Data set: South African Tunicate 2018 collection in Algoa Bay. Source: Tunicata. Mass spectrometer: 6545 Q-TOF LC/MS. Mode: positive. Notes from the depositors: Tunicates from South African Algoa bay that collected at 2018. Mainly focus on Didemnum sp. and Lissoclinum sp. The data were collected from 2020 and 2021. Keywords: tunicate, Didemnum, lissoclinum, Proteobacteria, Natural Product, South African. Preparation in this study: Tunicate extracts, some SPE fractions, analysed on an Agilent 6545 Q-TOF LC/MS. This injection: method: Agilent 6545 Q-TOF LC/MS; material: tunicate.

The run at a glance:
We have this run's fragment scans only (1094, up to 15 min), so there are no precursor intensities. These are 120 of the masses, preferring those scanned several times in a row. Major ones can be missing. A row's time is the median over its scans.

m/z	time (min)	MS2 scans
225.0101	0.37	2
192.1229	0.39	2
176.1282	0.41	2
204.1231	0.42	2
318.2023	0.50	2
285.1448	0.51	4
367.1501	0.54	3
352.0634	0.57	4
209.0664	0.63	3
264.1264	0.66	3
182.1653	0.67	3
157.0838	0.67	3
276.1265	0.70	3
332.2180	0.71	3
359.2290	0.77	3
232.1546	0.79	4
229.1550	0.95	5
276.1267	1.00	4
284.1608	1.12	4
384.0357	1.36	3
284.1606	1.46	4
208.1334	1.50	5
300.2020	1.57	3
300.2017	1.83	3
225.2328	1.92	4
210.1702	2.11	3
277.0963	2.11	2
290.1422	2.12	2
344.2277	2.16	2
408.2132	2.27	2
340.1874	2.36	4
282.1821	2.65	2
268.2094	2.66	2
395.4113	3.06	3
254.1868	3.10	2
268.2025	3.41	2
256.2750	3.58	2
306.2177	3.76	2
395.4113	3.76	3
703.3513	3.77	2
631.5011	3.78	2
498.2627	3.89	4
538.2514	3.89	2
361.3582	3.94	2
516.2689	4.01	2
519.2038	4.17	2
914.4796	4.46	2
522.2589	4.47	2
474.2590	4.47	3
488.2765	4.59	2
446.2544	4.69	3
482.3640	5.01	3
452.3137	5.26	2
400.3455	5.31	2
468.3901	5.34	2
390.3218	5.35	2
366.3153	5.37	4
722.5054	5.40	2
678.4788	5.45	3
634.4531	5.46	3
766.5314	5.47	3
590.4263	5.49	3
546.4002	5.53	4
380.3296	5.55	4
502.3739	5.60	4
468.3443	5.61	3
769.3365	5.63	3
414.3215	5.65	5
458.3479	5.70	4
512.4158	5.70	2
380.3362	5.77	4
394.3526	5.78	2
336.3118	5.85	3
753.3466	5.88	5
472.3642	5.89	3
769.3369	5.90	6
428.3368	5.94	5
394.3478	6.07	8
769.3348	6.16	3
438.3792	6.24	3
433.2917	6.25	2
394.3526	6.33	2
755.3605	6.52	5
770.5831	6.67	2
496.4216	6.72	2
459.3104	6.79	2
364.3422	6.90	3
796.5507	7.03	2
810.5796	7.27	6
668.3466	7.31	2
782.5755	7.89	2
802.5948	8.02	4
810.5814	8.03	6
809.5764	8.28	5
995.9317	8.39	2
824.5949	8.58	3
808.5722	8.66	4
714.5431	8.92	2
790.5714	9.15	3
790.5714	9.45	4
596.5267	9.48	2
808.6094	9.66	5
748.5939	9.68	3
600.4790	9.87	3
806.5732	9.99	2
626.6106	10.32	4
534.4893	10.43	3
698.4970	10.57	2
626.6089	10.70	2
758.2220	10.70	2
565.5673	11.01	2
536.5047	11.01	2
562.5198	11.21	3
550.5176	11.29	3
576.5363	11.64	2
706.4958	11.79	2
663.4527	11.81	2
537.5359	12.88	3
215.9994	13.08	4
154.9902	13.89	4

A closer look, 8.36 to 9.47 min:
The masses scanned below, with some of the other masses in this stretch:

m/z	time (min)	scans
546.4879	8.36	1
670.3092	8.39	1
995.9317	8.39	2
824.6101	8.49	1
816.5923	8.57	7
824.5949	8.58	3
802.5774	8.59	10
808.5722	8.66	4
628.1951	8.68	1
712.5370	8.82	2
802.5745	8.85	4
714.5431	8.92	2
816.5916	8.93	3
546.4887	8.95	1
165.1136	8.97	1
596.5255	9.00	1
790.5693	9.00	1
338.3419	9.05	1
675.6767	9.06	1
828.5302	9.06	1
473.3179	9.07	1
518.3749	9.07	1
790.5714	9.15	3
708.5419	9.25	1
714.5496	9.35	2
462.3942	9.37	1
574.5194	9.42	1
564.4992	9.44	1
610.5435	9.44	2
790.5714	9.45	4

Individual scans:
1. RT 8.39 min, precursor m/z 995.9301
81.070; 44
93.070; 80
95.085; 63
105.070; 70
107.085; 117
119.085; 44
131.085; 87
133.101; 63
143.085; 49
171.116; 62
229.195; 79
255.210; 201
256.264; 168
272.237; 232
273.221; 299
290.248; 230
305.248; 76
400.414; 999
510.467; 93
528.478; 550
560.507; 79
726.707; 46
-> By mass alone: 171.116 C13H15+, 133.101 C10H13+, 131.085 C10H11+, 107.085 C8H11+, 105.070 C8H9+, 95.085 C7H11+, 93.070 C7H9+. No confident formula. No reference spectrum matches.

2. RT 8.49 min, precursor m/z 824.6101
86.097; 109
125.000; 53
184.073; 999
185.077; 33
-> C47H87NO8P+; most likely C47H86NO8P as [M+H]+. No structure assigned. Likely class: Glycerophospholipids.
Assigned peaks: 86.097 = C5H12N+; 125.000 = C2H6O4P+; 184.073 = C5H15NO4P+

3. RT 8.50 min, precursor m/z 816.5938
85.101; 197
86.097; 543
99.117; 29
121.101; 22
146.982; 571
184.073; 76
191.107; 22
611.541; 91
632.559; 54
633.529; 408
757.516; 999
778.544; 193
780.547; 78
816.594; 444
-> Ion formula probably C46H84NNaO7P+. A better scan would help confirm this.
Assigned peaks: 85.101 = C6H13+; 86.097 = C5H12N+; 146.982 = C2H5NaO4P+; 757.516 = C43H75NaO7P+ (C3H9N lost); 816.594 = C46H84NNaO7P+ precursor

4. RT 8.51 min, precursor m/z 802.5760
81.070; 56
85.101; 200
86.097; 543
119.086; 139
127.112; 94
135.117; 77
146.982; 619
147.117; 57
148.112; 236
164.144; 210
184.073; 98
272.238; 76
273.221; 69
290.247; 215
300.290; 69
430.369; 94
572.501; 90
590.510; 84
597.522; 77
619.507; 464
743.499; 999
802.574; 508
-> Ion formula probably C45H82NNaO7P+.
Assigned peaks: 81.070 = C6H9+; 85.101 = C6H13+; 86.097 = C5H12N+; 119.086 = C9H11+; 127.112 = C8H15O+; 135.117 = C10H15+; 146.982 = C2H5NaO4P+; 147.117 = C11H15+; 148.112 = C10H14N+; 164.144 = C11H18N+; 272.238 = C19H30N+; 273.221 = C19H29O+; 300.290 = C18H38NO2+; 430.369 = C28H48NO2+; 590.510 = C35H69NNaO4+; 743.499 = C42H73NaO7P+ (C3H9N lost); 802.574 = C45H82NNaO7P+ precursor

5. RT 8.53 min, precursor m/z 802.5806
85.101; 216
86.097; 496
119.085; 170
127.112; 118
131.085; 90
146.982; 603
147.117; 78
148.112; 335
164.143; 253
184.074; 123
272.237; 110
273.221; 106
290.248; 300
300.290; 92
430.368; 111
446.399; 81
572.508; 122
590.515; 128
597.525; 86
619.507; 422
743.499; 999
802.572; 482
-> By mass alone: 164.143 C11H18N+, 148.112 C10H14N+, 147.117 C11H15+, 131.085 C10H11+, 119.085 C9H11+, 86.097 C5H12N+, 85.101 C6H13+. No confident formula. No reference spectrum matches.

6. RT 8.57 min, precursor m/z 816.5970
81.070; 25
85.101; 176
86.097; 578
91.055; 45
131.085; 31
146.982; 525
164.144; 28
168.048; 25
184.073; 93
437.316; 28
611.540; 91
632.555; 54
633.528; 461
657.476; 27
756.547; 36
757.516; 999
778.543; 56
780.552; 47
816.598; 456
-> By mass alone: 86.097 C5H12N+, 85.101 C6H13+. No confident formula. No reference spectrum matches.

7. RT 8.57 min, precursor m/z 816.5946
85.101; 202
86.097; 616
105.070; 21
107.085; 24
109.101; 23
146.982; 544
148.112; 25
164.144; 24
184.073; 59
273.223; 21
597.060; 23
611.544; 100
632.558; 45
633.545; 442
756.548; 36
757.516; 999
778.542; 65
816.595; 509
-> By mass alone: 86.097 C5H12N+, 85.101 C6H13+. No confident formula. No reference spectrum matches.

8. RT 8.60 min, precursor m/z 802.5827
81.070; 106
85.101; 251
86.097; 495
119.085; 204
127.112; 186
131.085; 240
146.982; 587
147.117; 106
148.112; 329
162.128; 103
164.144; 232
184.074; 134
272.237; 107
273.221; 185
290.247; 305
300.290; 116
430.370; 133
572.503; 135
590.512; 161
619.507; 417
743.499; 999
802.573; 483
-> By mass alone: 164.144 C11H18N+, 162.128 C11H16N+, 148.112 C10H14N+, 147.117 C11H15+, 131.085 C10H11+, 119.085 C9H11+, 86.097 C5H12N+, 85.101 C6H13+, 81.070 C6H9+. No confident formula. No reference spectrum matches.

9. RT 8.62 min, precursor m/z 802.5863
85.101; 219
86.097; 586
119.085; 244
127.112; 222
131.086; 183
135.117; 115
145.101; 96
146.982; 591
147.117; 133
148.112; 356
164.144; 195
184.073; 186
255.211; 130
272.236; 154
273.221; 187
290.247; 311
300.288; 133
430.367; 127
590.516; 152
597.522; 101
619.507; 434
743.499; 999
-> By mass alone: 164.144 C11H18N+, 148.112 C10H14N+, 147.117 C11H15+, 145.101 C11H13+, 135.117 C10H15+, 131.086 C10H11+, 119.085 C9H11+, 86.097 C5H12N+, 85.101 C6H13+. No confident formula. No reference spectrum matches.

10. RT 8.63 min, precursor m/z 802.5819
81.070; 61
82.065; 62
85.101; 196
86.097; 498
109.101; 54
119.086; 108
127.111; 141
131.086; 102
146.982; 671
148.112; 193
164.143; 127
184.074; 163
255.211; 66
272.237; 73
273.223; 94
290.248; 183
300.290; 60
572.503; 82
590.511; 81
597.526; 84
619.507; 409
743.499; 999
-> By mass alone: 164.143 C11H18N+, 148.112 C10H14N+, 131.086 C10H11+, 119.086 C9H11+, 109.101 C8H13+, 86.097 C5H12N+, 85.101 C6H13+, 82.065 C5H8N+, 81.070 C6H9+. No confident formula. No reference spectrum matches.

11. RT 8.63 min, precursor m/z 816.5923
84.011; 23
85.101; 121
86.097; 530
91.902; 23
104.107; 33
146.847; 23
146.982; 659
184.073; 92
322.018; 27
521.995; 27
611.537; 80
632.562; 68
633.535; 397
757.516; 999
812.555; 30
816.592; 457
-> Ion formula probably C46H84NNaO7P+. A better scan would help confirm this.
Assigned peaks: 85.101 = C6H13+; 86.097 = C5H12N+; 146.982 = C2H5NaO4P+; 757.516 = C43H75NaO7P+ (C3H9N lost); 816.592 = C46H84NNaO7P+ precursor

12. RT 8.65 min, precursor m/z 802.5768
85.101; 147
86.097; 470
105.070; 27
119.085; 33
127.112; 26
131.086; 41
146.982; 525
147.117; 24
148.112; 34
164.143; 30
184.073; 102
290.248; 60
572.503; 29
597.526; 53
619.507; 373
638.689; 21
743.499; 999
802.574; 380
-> Ion formula probably C45H82NNaO7P+.
Assigned peaks: 85.101 = C6H13+; 86.097 = C5H12N+; 131.086 = C10H11+; 146.982 = C2H5NaO4P+; 290.248 = C19H32NO+; 597.526 = C40H69O3+; 743.499 = C42H73NaO7P+ (C3H9N lost); 802.574 = C45H82NNaO7P+ precursor

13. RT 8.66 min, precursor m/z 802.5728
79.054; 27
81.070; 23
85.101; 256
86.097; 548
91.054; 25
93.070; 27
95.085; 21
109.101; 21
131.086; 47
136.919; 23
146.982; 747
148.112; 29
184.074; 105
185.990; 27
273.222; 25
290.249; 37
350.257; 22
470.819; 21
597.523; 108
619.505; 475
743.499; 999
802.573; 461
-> Ion formula probably C45H82NNaO7P+.
Assigned peaks: 85.101 = C6H13+; 86.097 = C5H12N+; 131.086 = C10H11+; 146.982 = C2H5NaO4P+; 743.499 = C42H73NaO7P+ (C3H9N lost); 802.573 = C45H82NNaO7P+ precursor

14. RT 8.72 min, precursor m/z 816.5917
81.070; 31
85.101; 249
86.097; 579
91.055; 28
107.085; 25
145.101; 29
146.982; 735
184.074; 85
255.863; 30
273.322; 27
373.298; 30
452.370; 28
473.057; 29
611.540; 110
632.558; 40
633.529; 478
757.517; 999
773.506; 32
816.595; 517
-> Mass differences fit C3H9N to 757.517. By mass alone: 86.097 C5H12N+, 85.101 C6H13+. No confident formula. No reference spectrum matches.

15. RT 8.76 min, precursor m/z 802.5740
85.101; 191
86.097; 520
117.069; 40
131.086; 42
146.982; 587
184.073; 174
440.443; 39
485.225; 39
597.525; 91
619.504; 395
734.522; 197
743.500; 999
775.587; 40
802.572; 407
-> Ion formula probably C45H82NNaO7P+.
Assigned peaks: 85.101 = C6H13+; 86.097 = C5H12N+; 117.069 = C9H9+; 131.086 = C10H11+; 146.982 = C2H5NaO4P+; 743.500 = C42H73NaO7P+ (C3H9N lost); 802.572 = C45H82NNaO7P+ precursor

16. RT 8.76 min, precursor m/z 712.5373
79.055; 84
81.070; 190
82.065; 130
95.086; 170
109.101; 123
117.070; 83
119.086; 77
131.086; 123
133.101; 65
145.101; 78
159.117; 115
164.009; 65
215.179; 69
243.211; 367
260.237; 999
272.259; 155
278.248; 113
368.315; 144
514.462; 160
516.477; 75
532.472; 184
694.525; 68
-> Tentatively the lipid HexCer 34:3;O3 (C40H73NO9, [M+H]+).
Assigned peaks: 79.055 = C6H7+; 81.070 = C6H9+; 82.065 = C5H8N+; 95.086 = C7H11+; 109.101 = C8H13+; 117.070 = C9H9+; 119.086 = C9H11+; 131.086 = C10H11+; 133.101 = C10H13+; 145.101 = C11H13+; 159.117 = C12H15+; 215.179 = C16H23+; 243.211 = C18H27+; 260.237 = C18H30N+; 272.259 = C16H34NO2+; 278.248 = C18H32NO+; 368.315 = C22H42NO3+; 514.462 = C34H60NO2+ (C6H14O7 lost); 516.477 = C34H62NO2+ (C6H12O7 lost); 532.472 = C34H62NO3+ (C6H12O6 lost); 694.525 = C40H72NO8+ (H2O lost)

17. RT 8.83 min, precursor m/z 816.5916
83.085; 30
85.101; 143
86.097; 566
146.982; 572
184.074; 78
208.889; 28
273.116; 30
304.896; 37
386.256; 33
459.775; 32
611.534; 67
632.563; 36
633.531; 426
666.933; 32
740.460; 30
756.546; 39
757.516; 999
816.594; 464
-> Ion formula probably C46H84NNaO7P+. Likely class: Glycerophospholipids. A better scan would help confirm this.
Assigned peaks: 85.101 = C6H13+; 86.097 = C5H12N+; 146.982 = C2H5NaO4P+; 757.516 = C43H75NaO7P+ (C3H9N lost); 816.594 = C46H84NNaO7P+ precursor

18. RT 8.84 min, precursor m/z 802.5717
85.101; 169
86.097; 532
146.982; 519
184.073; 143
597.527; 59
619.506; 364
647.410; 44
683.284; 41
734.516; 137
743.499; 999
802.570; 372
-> Ion formula probably C45H82NNaO7P+.
Assigned peaks: 85.101 = C6H13+; 86.097 = C5H12N+; 146.982 = C2H5NaO4P+; 743.499 = C42H73NaO7P+ (C3H9N lost); 802.570 = C45H82NNaO7P+ precursor

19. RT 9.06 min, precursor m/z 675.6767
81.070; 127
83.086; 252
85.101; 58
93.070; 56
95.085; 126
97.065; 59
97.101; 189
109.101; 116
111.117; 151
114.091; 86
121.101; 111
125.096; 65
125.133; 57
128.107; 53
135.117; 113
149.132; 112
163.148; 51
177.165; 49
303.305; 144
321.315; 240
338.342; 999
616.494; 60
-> Ion formula C44H87N2O2+; adduct and structure open. Likely class: Fatty Acyls.
Assigned peaks: 81.070 = C6H9+; 83.086 = C6H11+; 85.101 = C6H13+; 93.070 = C7H9+; 95.085 = C7H11+; 97.065 = C6H9O+; 97.101 = C7H13+; 109.101 = C8H13+; 111.117 = C8H15+; 114.091 = C6H12NO+; 121.101 = C9H13+; 125.096 = C8H13O+; 125.133 = C9H17+; 128.107 = C7H14NO+; 135.117 = C10H15+; 149.132 = C11H17+; 163.148 = C12H19+; 177.165 = C13H21+; 303.305 = C22H39+; 321.315 = C22H41O+; 338.342 = C22H44NO+

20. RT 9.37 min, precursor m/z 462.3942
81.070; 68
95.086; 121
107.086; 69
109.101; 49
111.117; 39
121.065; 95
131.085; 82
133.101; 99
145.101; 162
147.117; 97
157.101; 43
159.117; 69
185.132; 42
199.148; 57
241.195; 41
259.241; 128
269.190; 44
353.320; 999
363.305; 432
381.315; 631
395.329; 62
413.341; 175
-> Ion formula probably C29H52NO3+.
Assigned peaks: 81.070 = C6H9+; 95.086 = C7H11+; 107.086 = C8H11+; 109.101 = C8H13+; 121.065 = C8H9O+; 131.085 = C10H11+; 133.101 = C10H13+; 145.101 = C11H13+; 147.117 = C11H15+; 157.101 = C12H13+; 159.117 = C12H15+; 185.132 = C14H17+; 199.148 = C15H19+; 241.195 = C18H25+; 259.241 = C19H31+; 353.320 = C26H41+; 363.305 = C27H39+; 381.315 = C27H41O+; 395.329 = C28H43O+; 413.341 = C28H45O2+

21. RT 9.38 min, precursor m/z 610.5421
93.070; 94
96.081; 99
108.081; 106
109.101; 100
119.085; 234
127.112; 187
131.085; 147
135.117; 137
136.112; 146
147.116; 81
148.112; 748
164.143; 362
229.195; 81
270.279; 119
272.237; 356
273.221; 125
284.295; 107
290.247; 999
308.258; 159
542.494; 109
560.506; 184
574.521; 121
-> Ion formula probably C37H72NO5+.
Assigned peaks: 93.070 = C7H9+; 96.081 = C6H10N+; 108.081 = C7H10N+; 109.101 = C8H13+; 119.085 = C9H11+; 127.112 = C8H15O+; 131.085 = C10H11+; 135.117 = C10H15+; 136.112 = C9H14N+; 147.116 = C11H15+; 148.112 = C10H14N+; 164.143 = C11H18N+; 229.195 = C17H25+; 270.279 = C17H36NO+; 272.237 = C19H30N+; 273.221 = C19H29O+; 284.295 = C18H38NO+; 290.247 = C19H32NO+; 308.258 = C19H34NO2+; 542.494 = C36H64NO2+; 560.506 = C36H66NO3+; 574.521 = C37H68NO3+ (2 H2O lost)

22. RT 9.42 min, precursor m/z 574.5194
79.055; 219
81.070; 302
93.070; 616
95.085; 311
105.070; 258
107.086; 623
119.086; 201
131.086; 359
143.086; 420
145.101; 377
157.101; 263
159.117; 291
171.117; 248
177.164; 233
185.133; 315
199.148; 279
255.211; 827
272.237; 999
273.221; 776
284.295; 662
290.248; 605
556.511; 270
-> C37H68NO3+; most likely C37H67NO3 as [M+H]+. No structure assigned.
Assigned peaks: 79.055 = C6H7+; 81.070 = C6H9+; 93.070 = C7H9+; 95.085 = C7H11+; 105.070 = C8H9+; 107.086 = C8H11+; 119.086 = C9H11+; 131.086 = C10H11+; 143.086 = C11H11+; 145.101 = C11H13+; 157.101 = C12H13+; 159.117 = C12H15+; 171.117 = C13H15+; 177.164 = C13H21+; 185.133 = C14H17+; 199.148 = C15H19+; 255.211 = C19H27+; 272.237 = C19H30N+; 273.221 = C19H29O+; 284.295 = C18H38NO+; 290.248 = C19H32NO+; 556.511 = C37H66NO2+ (H2O lost)
Structure candidates for C37H67NO3 [M+H]+, most likely first: CCCCCCCCCCCCCCCCCC(=O)NC(CO)(CO)CCc1ccc(CCCCCCCC)cc1: 0.47; none of these: 0.53

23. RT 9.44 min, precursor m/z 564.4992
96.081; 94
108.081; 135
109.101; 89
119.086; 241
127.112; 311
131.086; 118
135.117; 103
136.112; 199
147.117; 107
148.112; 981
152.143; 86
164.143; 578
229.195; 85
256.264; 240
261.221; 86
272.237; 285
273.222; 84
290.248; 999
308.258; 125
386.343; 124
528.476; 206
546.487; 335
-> Ion formula probably C35H66NO4+.
Assigned peaks: 96.081 = C6H10N+; 108.081 = C7H10N+; 109.101 = C8H13+; 119.086 = C9H11+; 127.112 = C8H15O+; 131.086 = C10H11+; 135.117 = C10H15+; 136.112 = C9H14N+; 147.117 = C11H15+; 148.112 = C10H14N+; 152.143 = C10H18N+; 164.143 = C11H18N+; 229.195 = C17H25+; 256.264 = C16H34NO+; 261.221 = C18H29O+; 272.237 = C19H30N+; 273.222 = C19H29O+; 290.248 = C19H32NO+; 308.258 = C19H34NO2+; 528.476 = C35H62NO2+ (2 H2O lost); 546.487 = C35H64NO3+ (H2O lost)

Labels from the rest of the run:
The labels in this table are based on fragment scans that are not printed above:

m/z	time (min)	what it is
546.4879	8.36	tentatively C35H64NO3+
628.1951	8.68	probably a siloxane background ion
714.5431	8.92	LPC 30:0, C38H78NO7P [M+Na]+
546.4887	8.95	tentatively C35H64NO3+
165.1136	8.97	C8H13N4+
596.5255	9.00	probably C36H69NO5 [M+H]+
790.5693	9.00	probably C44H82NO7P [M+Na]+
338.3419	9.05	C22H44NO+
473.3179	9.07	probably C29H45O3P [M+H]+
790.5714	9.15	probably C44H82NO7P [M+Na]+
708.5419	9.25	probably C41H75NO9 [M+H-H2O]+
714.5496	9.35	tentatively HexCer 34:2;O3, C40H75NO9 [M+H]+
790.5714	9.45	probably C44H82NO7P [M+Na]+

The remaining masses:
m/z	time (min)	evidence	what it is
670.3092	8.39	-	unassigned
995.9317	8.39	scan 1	unassigned
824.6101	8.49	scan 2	probably C47H86NO8P [M+H]+
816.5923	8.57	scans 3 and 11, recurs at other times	tentatively C46H84NNaO7P+ (perhaps background, or a peak's tail)
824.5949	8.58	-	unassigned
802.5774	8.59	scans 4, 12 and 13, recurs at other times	tentatively C45H82NNaO7P+ (perhaps background, or a peak's tail)
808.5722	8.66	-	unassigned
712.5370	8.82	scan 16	tentatively HexCer 34:3;O3, C40H73NO9 [M+H]+
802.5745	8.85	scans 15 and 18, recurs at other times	tentatively C45H82NNaO7P+ (perhaps background, or a peak's tail)
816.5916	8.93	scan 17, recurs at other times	tentatively C46H84NNaO7P+ (perhaps background, or a peak's tail)
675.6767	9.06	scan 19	C44H87N2O2+
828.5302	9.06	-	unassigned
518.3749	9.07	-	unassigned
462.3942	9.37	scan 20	tentatively C29H52NO3+
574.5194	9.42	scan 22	probably C37H67NO3 [M+H]+
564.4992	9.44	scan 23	tentatively C35H66NO4+
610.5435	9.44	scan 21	tentatively C37H72NO5+